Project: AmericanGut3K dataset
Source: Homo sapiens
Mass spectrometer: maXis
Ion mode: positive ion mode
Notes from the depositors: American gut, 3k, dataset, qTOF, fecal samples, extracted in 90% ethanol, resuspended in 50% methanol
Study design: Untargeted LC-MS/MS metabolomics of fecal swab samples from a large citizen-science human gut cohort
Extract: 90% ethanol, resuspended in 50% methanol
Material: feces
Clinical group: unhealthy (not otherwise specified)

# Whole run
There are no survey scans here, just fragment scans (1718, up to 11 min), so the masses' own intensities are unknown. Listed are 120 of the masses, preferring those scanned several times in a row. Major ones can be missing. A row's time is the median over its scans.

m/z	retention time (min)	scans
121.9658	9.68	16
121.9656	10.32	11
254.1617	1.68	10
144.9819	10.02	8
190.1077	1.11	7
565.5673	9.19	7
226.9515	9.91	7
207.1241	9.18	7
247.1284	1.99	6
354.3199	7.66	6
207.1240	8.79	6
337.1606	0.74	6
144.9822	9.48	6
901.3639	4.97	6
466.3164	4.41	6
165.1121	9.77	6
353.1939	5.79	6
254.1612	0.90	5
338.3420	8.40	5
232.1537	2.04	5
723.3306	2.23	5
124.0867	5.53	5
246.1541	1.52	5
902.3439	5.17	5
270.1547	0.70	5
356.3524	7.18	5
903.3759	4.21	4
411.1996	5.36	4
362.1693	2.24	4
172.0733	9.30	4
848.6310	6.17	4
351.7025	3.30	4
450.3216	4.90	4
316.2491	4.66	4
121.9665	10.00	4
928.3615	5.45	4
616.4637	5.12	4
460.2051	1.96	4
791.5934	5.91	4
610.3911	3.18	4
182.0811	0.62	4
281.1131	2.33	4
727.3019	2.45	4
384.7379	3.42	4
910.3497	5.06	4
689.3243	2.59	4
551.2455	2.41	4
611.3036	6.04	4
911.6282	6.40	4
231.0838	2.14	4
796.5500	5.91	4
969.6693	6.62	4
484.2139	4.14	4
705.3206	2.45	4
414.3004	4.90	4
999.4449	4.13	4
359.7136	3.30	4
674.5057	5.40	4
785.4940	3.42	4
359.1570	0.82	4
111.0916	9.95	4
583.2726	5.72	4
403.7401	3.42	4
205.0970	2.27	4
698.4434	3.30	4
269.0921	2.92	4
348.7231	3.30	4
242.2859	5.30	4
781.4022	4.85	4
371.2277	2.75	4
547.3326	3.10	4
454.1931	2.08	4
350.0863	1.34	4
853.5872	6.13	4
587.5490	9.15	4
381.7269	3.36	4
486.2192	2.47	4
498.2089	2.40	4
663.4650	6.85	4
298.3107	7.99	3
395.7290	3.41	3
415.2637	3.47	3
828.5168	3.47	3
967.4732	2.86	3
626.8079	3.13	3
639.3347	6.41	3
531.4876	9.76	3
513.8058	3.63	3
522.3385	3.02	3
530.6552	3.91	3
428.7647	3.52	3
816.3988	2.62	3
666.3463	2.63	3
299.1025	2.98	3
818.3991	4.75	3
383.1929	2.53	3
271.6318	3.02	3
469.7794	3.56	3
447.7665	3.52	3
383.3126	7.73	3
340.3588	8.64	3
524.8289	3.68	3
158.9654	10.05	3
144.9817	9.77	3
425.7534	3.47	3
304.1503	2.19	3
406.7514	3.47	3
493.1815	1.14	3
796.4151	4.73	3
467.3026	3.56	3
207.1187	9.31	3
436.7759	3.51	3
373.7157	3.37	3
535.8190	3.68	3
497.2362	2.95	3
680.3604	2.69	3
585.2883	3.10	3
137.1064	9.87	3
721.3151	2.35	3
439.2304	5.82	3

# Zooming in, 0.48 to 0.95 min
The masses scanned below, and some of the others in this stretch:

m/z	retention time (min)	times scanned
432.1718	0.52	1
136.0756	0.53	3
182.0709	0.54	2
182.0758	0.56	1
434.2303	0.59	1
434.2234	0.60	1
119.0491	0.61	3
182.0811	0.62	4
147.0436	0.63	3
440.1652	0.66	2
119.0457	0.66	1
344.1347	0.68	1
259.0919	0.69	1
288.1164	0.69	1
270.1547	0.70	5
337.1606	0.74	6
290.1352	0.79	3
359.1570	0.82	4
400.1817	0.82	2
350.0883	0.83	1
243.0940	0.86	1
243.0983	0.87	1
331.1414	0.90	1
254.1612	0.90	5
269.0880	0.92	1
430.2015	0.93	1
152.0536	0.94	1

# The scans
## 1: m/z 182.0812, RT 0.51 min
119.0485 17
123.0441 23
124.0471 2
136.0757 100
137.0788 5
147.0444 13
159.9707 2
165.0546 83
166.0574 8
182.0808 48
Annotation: Neutral formula C9H11NO3 ([M+H]+); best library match Tyrosine, SMILES NC(Cc1ccc(O)cc1)C(=O)O. (Carboxylic acids and derivatives).
Peaks: 119.0485 C8H7O+ (loss of CH5NO2); 123.0441 C7H7O2+ (loss of C2H5NO); 136.0757 C8H10NO+ (loss of CH2O2); 147.0444 C9H7O2+ (loss of H2O + NH3); 165.0546 C9H9O3+ (loss of NH3); 182.0808 C9H12NO3+ (precursor)

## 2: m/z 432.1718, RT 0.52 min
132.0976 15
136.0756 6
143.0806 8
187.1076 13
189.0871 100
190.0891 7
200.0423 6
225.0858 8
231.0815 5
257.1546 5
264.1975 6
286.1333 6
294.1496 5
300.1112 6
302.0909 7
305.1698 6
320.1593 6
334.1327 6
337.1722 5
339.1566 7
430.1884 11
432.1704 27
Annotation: Small ions: 143.0806 C6H11N2O2+, 136.0756 C8H10NO+.

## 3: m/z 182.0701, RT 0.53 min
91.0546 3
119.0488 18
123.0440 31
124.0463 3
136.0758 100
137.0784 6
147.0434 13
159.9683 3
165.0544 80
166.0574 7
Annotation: Small ions: 136.0758 C8H10NO+, 123.0440 C7H7O2+.

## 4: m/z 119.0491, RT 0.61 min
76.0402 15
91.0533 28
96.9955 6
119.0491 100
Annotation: Ion formula C8H7O+; adduct and structure open. May be an in-source fragment.
Peaks: 91.0533 C7H7+ (loss of CO); 119.0491 C8H7O+ (precursor)

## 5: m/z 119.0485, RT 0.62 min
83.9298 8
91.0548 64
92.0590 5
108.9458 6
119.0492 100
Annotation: Ion formula C8H7O+; adduct and structure open. This scan alone may not settle the call.
Peaks: 91.0548 C7H7+ (loss of CO); 119.0492 C8H7O+ (precursor)
Chance of each structure for C8H8O2 [M+H-H2O]+: 0.41 Phenylacetic acid, O=C(O)Cc1ccccc1; 0.59 not listed

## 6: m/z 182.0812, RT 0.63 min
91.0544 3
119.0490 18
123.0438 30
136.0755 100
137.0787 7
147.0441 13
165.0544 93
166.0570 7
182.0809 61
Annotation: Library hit: Tyrosine; C9H11NO3; [M+H]+; NC(Cc1ccc(O)cc1)C(=O)O. (Carboxylic acids and derivatives).
Peaks: 119.0490 C8H7O+ (loss of CH5NO2); 123.0438 C7H7O2+ (loss of C2H5NO); 136.0755 C8H10NO+ (loss of CH2O2); 147.0441 C9H7O2+ (loss of H2O + NH3); 165.0544 C9H9O3+ (loss of NH3); 182.0809 C9H12NO3+ (precursor)

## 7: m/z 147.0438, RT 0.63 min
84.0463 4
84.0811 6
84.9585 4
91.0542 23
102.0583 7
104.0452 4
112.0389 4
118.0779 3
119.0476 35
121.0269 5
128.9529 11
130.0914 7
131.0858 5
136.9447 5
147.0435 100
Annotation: Neutral losses: CO to 119.0476. Small ions: 91.0542 C7H7+, 84.0811 C5H10N+.

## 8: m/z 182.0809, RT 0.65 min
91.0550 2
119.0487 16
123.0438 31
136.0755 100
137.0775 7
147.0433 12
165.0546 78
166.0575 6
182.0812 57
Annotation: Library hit: Tyrosine; C9H11NO3; [M+H]+; NC(Cc1ccc(O)cc1)C(=O)O. Belongs to Organic acids and derivatives > Carboxylic acids and derivatives.
Peaks: 91.0550 C7H7+ (loss of C2H5NO3); 119.0487 C8H7O+ (loss of CH5NO2); 123.0438 C7H7O2+ (loss of C2H5NO); 136.0755 C8H10NO+ (loss of CH2O2); 147.0433 C9H7O2+ (loss of H2O + NH3); 165.0546 C9H9O3+ (loss of NH3); 182.0812 C9H12NO3+ (precursor)

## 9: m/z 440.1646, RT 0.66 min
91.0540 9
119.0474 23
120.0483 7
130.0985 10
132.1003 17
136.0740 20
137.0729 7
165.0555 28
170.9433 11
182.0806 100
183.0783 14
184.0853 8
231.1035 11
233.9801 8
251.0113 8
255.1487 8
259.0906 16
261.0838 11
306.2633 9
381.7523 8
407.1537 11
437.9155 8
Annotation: Tentatively Glu-Glu-Tyr, NC(CCC(=O)O)C(=O)NC(CCC(=O)O)C(=O)NC(Cc1ccc(O)cc1)C(=O)O or a related isomer (C19H25N3O9, [M+H]+). This scan alone may not settle the call.
Peaks: 91.0540 C7H7+; 119.0474 C6H5N3+•; 182.0806 C9H12NO3+; 183.0783 C11H9N3+•; 231.1035 C17H13N+•; 255.1487 C16H19N2O+ (loss of C3H7NO8); 261.0838 C10H15NO7+•
Chance of each structure for C19H25N3O9 [M+H]+: 0.34 Glu-Glu-Tyr, NC(CCC(=O)O)C(=O)NC(CCC(=O)O)C(=O)NC(Cc1ccc(O)cc1)C(=O)O; 0.03 Glu-Tyr-Glu, NC(CCC(=O)O)C(=O)NC(Cc1ccc(O)cc1)C(=O)NC(CCC(=O)O)C(=O)O; 0.63 not listed

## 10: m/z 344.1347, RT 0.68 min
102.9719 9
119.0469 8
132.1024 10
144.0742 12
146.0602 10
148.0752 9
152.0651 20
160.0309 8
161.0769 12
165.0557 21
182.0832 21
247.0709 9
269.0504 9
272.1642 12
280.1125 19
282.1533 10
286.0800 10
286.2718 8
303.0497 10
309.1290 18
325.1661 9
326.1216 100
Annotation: Tentative composition C15H22NO8+. This scan alone may not settle the call.

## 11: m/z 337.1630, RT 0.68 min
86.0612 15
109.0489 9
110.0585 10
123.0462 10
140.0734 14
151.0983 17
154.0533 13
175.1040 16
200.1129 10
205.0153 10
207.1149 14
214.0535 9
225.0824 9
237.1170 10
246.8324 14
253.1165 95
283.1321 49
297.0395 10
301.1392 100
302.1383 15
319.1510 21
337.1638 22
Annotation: Tentative composition C18H25O6+. The call may need more than this one scan.

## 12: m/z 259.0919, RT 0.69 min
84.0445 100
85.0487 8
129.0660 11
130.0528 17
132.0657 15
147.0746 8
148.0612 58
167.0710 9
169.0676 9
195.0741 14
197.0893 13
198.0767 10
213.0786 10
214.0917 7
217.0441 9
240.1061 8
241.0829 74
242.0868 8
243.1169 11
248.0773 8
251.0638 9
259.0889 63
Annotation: Small ions: 132.0657 C5H10NO3+, 84.0445 C4H6NO+.

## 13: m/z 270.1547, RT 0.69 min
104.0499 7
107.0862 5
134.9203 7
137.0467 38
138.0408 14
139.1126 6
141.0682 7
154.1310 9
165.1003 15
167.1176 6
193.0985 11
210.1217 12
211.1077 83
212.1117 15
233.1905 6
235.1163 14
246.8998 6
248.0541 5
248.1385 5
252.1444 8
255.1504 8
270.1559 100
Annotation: Tentative composition C11H20N5O3+. This scan alone may not settle the call.
Peaks: 104.0499 C7H6N+ (loss of C4H14N4O3); 107.0862 C8H11+ (loss of C3H9N5O3); 137.0467 C7H7NO2+•; 165.1003 C7H11N5+•; 167.1176 C9H15N2O+ (loss of C2H5N3O2); 211.1077 C10H15N2O3+ (loss of CH5N3); 252.1444 C11H18N5O2+ (loss of H2O); 270.1559 C11H20N5O3+ (precursor)

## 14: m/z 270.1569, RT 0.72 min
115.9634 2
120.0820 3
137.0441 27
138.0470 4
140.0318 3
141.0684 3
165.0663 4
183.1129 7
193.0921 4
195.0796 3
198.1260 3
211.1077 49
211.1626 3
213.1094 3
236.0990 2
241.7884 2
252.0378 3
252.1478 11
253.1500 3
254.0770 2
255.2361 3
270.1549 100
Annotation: Likely formula C11H19N5O3 ([M+H]+, ion C11H20N5O3+). This scan alone may not settle the call.
Peaks: 165.0663 C8H9N2O2+ (loss of C3H11N3O); 183.1129 C9H15N2O2+ (loss of C2H5N3O); 211.1077 C10H15N2O3+ (loss of CH5N3); 270.1549 C11H20N5O3+ (precursor)
Chance of each structure for C11H19N5O3 [M+H]+: 0.12 N=C(N)NCCCC1NC(=O)C2CC(O)CN2C1=O (in silico); 0.88 not listed

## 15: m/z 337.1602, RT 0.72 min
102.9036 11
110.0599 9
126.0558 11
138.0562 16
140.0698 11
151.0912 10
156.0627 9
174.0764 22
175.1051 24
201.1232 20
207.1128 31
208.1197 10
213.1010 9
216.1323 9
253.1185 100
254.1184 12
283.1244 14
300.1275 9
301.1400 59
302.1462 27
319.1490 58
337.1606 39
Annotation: Ion formula C13H25N2O8+; adduct and structure open.
Peaks: 110.0599 C6H8NO+; 140.0698 C7H10NO2+ (loss of C6H15NO6); 174.0764 C7H12NO4+ (loss of C6H13NO4); 201.1232 C9H17N2O3+ (loss of C4H8O5); 207.1128 C11H15N2O2+; 253.1185 C12H17N2O4+; 301.1400 C13H21N2O6+ (loss of 2 H2O); 319.1490 C13H23N2O7+ (loss of H2O); 337.1606 C13H25N2O8+ (precursor)
Chance of each structure for C13H24N2O8 [M+H]+: 0.18 N(alpha)-formyl-N(epsilon)-fructosyllysine, O=CNC(CCCCNCC(=O)C(O)C(O)C(O)CO)C(=O)O; 0.82 not listed

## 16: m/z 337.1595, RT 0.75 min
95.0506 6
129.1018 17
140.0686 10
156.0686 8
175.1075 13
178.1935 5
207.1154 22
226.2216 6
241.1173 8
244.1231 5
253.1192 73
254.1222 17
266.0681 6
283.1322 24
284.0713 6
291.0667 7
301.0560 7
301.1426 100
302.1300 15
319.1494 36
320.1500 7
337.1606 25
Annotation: Tentative composition C13H25N2O8+. This scan alone may not settle the call.

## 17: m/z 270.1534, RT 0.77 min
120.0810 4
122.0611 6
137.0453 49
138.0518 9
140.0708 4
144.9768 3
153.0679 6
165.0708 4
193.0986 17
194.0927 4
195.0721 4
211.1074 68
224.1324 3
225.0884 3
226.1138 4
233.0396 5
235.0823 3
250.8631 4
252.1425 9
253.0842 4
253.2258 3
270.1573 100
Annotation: Neutral losses: H2O to 252.1425. Small ions: 140.0708 C7H10NO2+, 120.0810 C8H10N+.

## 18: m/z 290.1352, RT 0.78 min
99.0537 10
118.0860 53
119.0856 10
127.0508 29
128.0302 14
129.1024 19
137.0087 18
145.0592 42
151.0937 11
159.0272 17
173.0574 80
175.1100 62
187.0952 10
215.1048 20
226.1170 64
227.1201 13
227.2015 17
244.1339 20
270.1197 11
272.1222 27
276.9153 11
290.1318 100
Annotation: Small ions: 129.1024 C6H13N2O+, 119.0856 C9H11+, 118.0860 C5H12NO2+. Formula candidates: C12H16N7O2+ 0.15.

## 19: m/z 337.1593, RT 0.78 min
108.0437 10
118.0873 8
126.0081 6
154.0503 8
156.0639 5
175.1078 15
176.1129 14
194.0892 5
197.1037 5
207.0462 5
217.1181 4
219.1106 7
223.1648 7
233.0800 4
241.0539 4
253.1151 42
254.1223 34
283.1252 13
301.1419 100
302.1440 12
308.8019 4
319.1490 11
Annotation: Tentative composition C13H25N2O8+. This scan alone may not settle the call.
Peaks: 108.0437 C6H6NO+; 154.0503 C7H8NO3+; 175.1078 C7H15N2O3+ (loss of C6H10O5); 217.1181 C9H17N2O4+ (loss of C4H8O4); 223.1648 C9H23N2O4+ (loss of C4H2O4); 254.1223 C9H20NO7+ (loss of C4H5NO); 319.1490 C13H23N2O7+ (loss of H2O)
Chance of each structure for C13H24N2O8 [M+H]+: 0.13 N(alpha)-formyl-N(epsilon)-fructosyllysine, O=CNC(CCCCNCC(=O)C(O)C(O)C(O)CO)C(=O)O; 0.87 not listed

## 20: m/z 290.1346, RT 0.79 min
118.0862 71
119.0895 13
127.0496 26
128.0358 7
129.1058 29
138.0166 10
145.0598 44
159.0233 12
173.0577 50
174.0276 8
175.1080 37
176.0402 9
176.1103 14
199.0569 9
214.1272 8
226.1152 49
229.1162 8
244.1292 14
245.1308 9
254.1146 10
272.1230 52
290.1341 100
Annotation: Likely formula C11H19N3O6 ([M+H]+, ion C11H20N3O6+).
Peaks: 118.0862 C5H12NO2+ (loss of C6H8N2O4); 127.0496 C5H7N2O2+ (loss of C6H13NO4); 145.0598 C5H9N2O3+ (loss of C6H11NO3); 173.0577 C9H7N3O+•; 174.0276 C5H6N2O5+•; 175.1080 C7H15N2O3+ (loss of C4H5NO3); 244.1292 C10H18N3O4+ (loss of CH2O2); 272.1230 C11H18N3O5+ (loss of H2O); 290.1341 C11H20N3O6+ (precursor)
Chance of each structure for C11H19N3O6 [M+H]+: 0.49 Asp-Gly-Val, CC(C)C(NC(=O)CNC(=O)C(N)CC(=O)O)C(=O)O; 0.51 not listed

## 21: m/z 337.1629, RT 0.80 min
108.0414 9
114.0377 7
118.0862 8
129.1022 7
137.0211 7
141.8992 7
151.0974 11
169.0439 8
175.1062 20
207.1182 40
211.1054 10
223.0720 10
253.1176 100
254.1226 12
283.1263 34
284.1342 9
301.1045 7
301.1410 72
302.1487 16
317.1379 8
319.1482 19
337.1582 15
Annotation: Neutral losses: 2 H2O to 301.1410. Small ions: 151.0974 C7H11N4+, 129.1022 C6H13N2O+, 118.0862 C5H12NO2+.

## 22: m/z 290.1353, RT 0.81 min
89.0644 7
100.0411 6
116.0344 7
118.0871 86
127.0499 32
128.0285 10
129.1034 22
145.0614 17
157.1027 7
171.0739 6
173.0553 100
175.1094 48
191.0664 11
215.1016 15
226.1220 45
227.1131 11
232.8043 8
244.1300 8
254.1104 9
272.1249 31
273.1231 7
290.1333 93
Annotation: Likely formula C11H19N3O6 ([M+H]+, ion C11H20N3O6+).
Peaks: 116.0344 C4H6NO3+ (loss of C7H14N2O3); 127.0499 C5H7N2O2+ (loss of C6H13NO4); 145.0614 C5H9N2O3+ (loss of C6H11NO3); 173.0553 C6H9N2O4+ (loss of C5H11NO2); 175.1094 C10H13N3+•; 191.0664 C6H11N2O5+ (loss of C5H9NO); 215.1016 C9H15N2O4+ (loss of C2H5NO2); 290.1333 C11H20N3O6+ (precursor)
Chance of each structure for C11H19N3O6 [M+H]+: 0.49 Asp-Gly-Val, CC(C)C(NC(=O)CNC(=O)C(N)CC(=O)O)C(=O)O; 0.51 not listed

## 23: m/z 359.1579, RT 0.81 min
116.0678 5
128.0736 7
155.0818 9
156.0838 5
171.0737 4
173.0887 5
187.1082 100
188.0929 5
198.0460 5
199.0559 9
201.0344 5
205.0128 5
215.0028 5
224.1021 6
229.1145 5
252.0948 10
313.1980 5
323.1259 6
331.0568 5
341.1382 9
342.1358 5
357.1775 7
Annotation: Tentative composition C19H23N2O5+. This scan alone may not settle the call.
Peaks: 155.0818 C7H11N2O2+; 187.1082 C8H15N2O3+ (loss of C11H8O2)

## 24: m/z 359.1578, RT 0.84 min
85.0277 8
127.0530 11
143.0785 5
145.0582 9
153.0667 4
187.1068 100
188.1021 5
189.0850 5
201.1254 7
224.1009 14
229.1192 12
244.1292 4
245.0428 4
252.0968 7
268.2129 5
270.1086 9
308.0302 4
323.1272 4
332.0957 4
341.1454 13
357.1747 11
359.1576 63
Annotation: Neutral losses: H2O to 341.1454. Small ions: 85.0277 C4H5O2+.

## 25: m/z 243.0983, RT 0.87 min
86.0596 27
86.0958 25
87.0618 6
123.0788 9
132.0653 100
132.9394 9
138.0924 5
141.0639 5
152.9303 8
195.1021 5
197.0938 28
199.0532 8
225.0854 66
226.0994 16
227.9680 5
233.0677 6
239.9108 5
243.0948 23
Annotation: Tentative composition C10H15N2O5+. Class: Carboxylic acids and derivatives.
Peaks: 86.0596 C4H8NO+ (loss of C6H7NO4); 86.0958 C5H12N+ (loss of C5H3NO5); 132.0653 C5H10NO3+ (loss of C5H5NO2); 225.0854 C10H13N2O4+ (loss of H2O); 243.0948 C10H15N2O5+ (precursor)

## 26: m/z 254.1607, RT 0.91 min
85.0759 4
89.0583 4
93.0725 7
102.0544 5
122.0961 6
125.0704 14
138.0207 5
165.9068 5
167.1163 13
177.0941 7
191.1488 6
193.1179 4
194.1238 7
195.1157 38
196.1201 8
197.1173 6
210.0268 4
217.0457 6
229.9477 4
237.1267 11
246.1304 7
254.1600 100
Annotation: Ion formula C11H20N5O2+; adduct and structure open. This scan alone may not settle the call.

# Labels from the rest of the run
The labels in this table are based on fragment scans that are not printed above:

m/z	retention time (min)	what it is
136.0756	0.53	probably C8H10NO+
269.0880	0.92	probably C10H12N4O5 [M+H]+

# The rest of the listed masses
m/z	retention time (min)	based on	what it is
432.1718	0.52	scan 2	not assigned
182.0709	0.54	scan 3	not assigned
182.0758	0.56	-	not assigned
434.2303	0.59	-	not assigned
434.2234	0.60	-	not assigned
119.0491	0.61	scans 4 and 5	C8H7O+
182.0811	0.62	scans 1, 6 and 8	putatively Tyrosine, C9H11NO3 [M+H]+
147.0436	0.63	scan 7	not assigned
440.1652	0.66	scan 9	tentatively Glu-Glu-Tyr or an isomer, C19H25N3O9 [M+H]+
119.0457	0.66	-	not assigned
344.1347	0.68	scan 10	tentatively C15H22NO8+
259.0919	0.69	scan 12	not assigned
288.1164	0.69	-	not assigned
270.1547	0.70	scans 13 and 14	probably C11H19N5O3 [M+H]+
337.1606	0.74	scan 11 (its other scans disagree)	tentatively C18H25O6+
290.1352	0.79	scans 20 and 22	probably C11H19N3O6 [M+H]+
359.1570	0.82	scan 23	tentatively C19H23N2O5+
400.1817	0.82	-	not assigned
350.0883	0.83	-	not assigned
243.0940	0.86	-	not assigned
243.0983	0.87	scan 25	tentatively C10H15N2O5+
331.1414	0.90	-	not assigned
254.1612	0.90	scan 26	probably C11H20N5O2+
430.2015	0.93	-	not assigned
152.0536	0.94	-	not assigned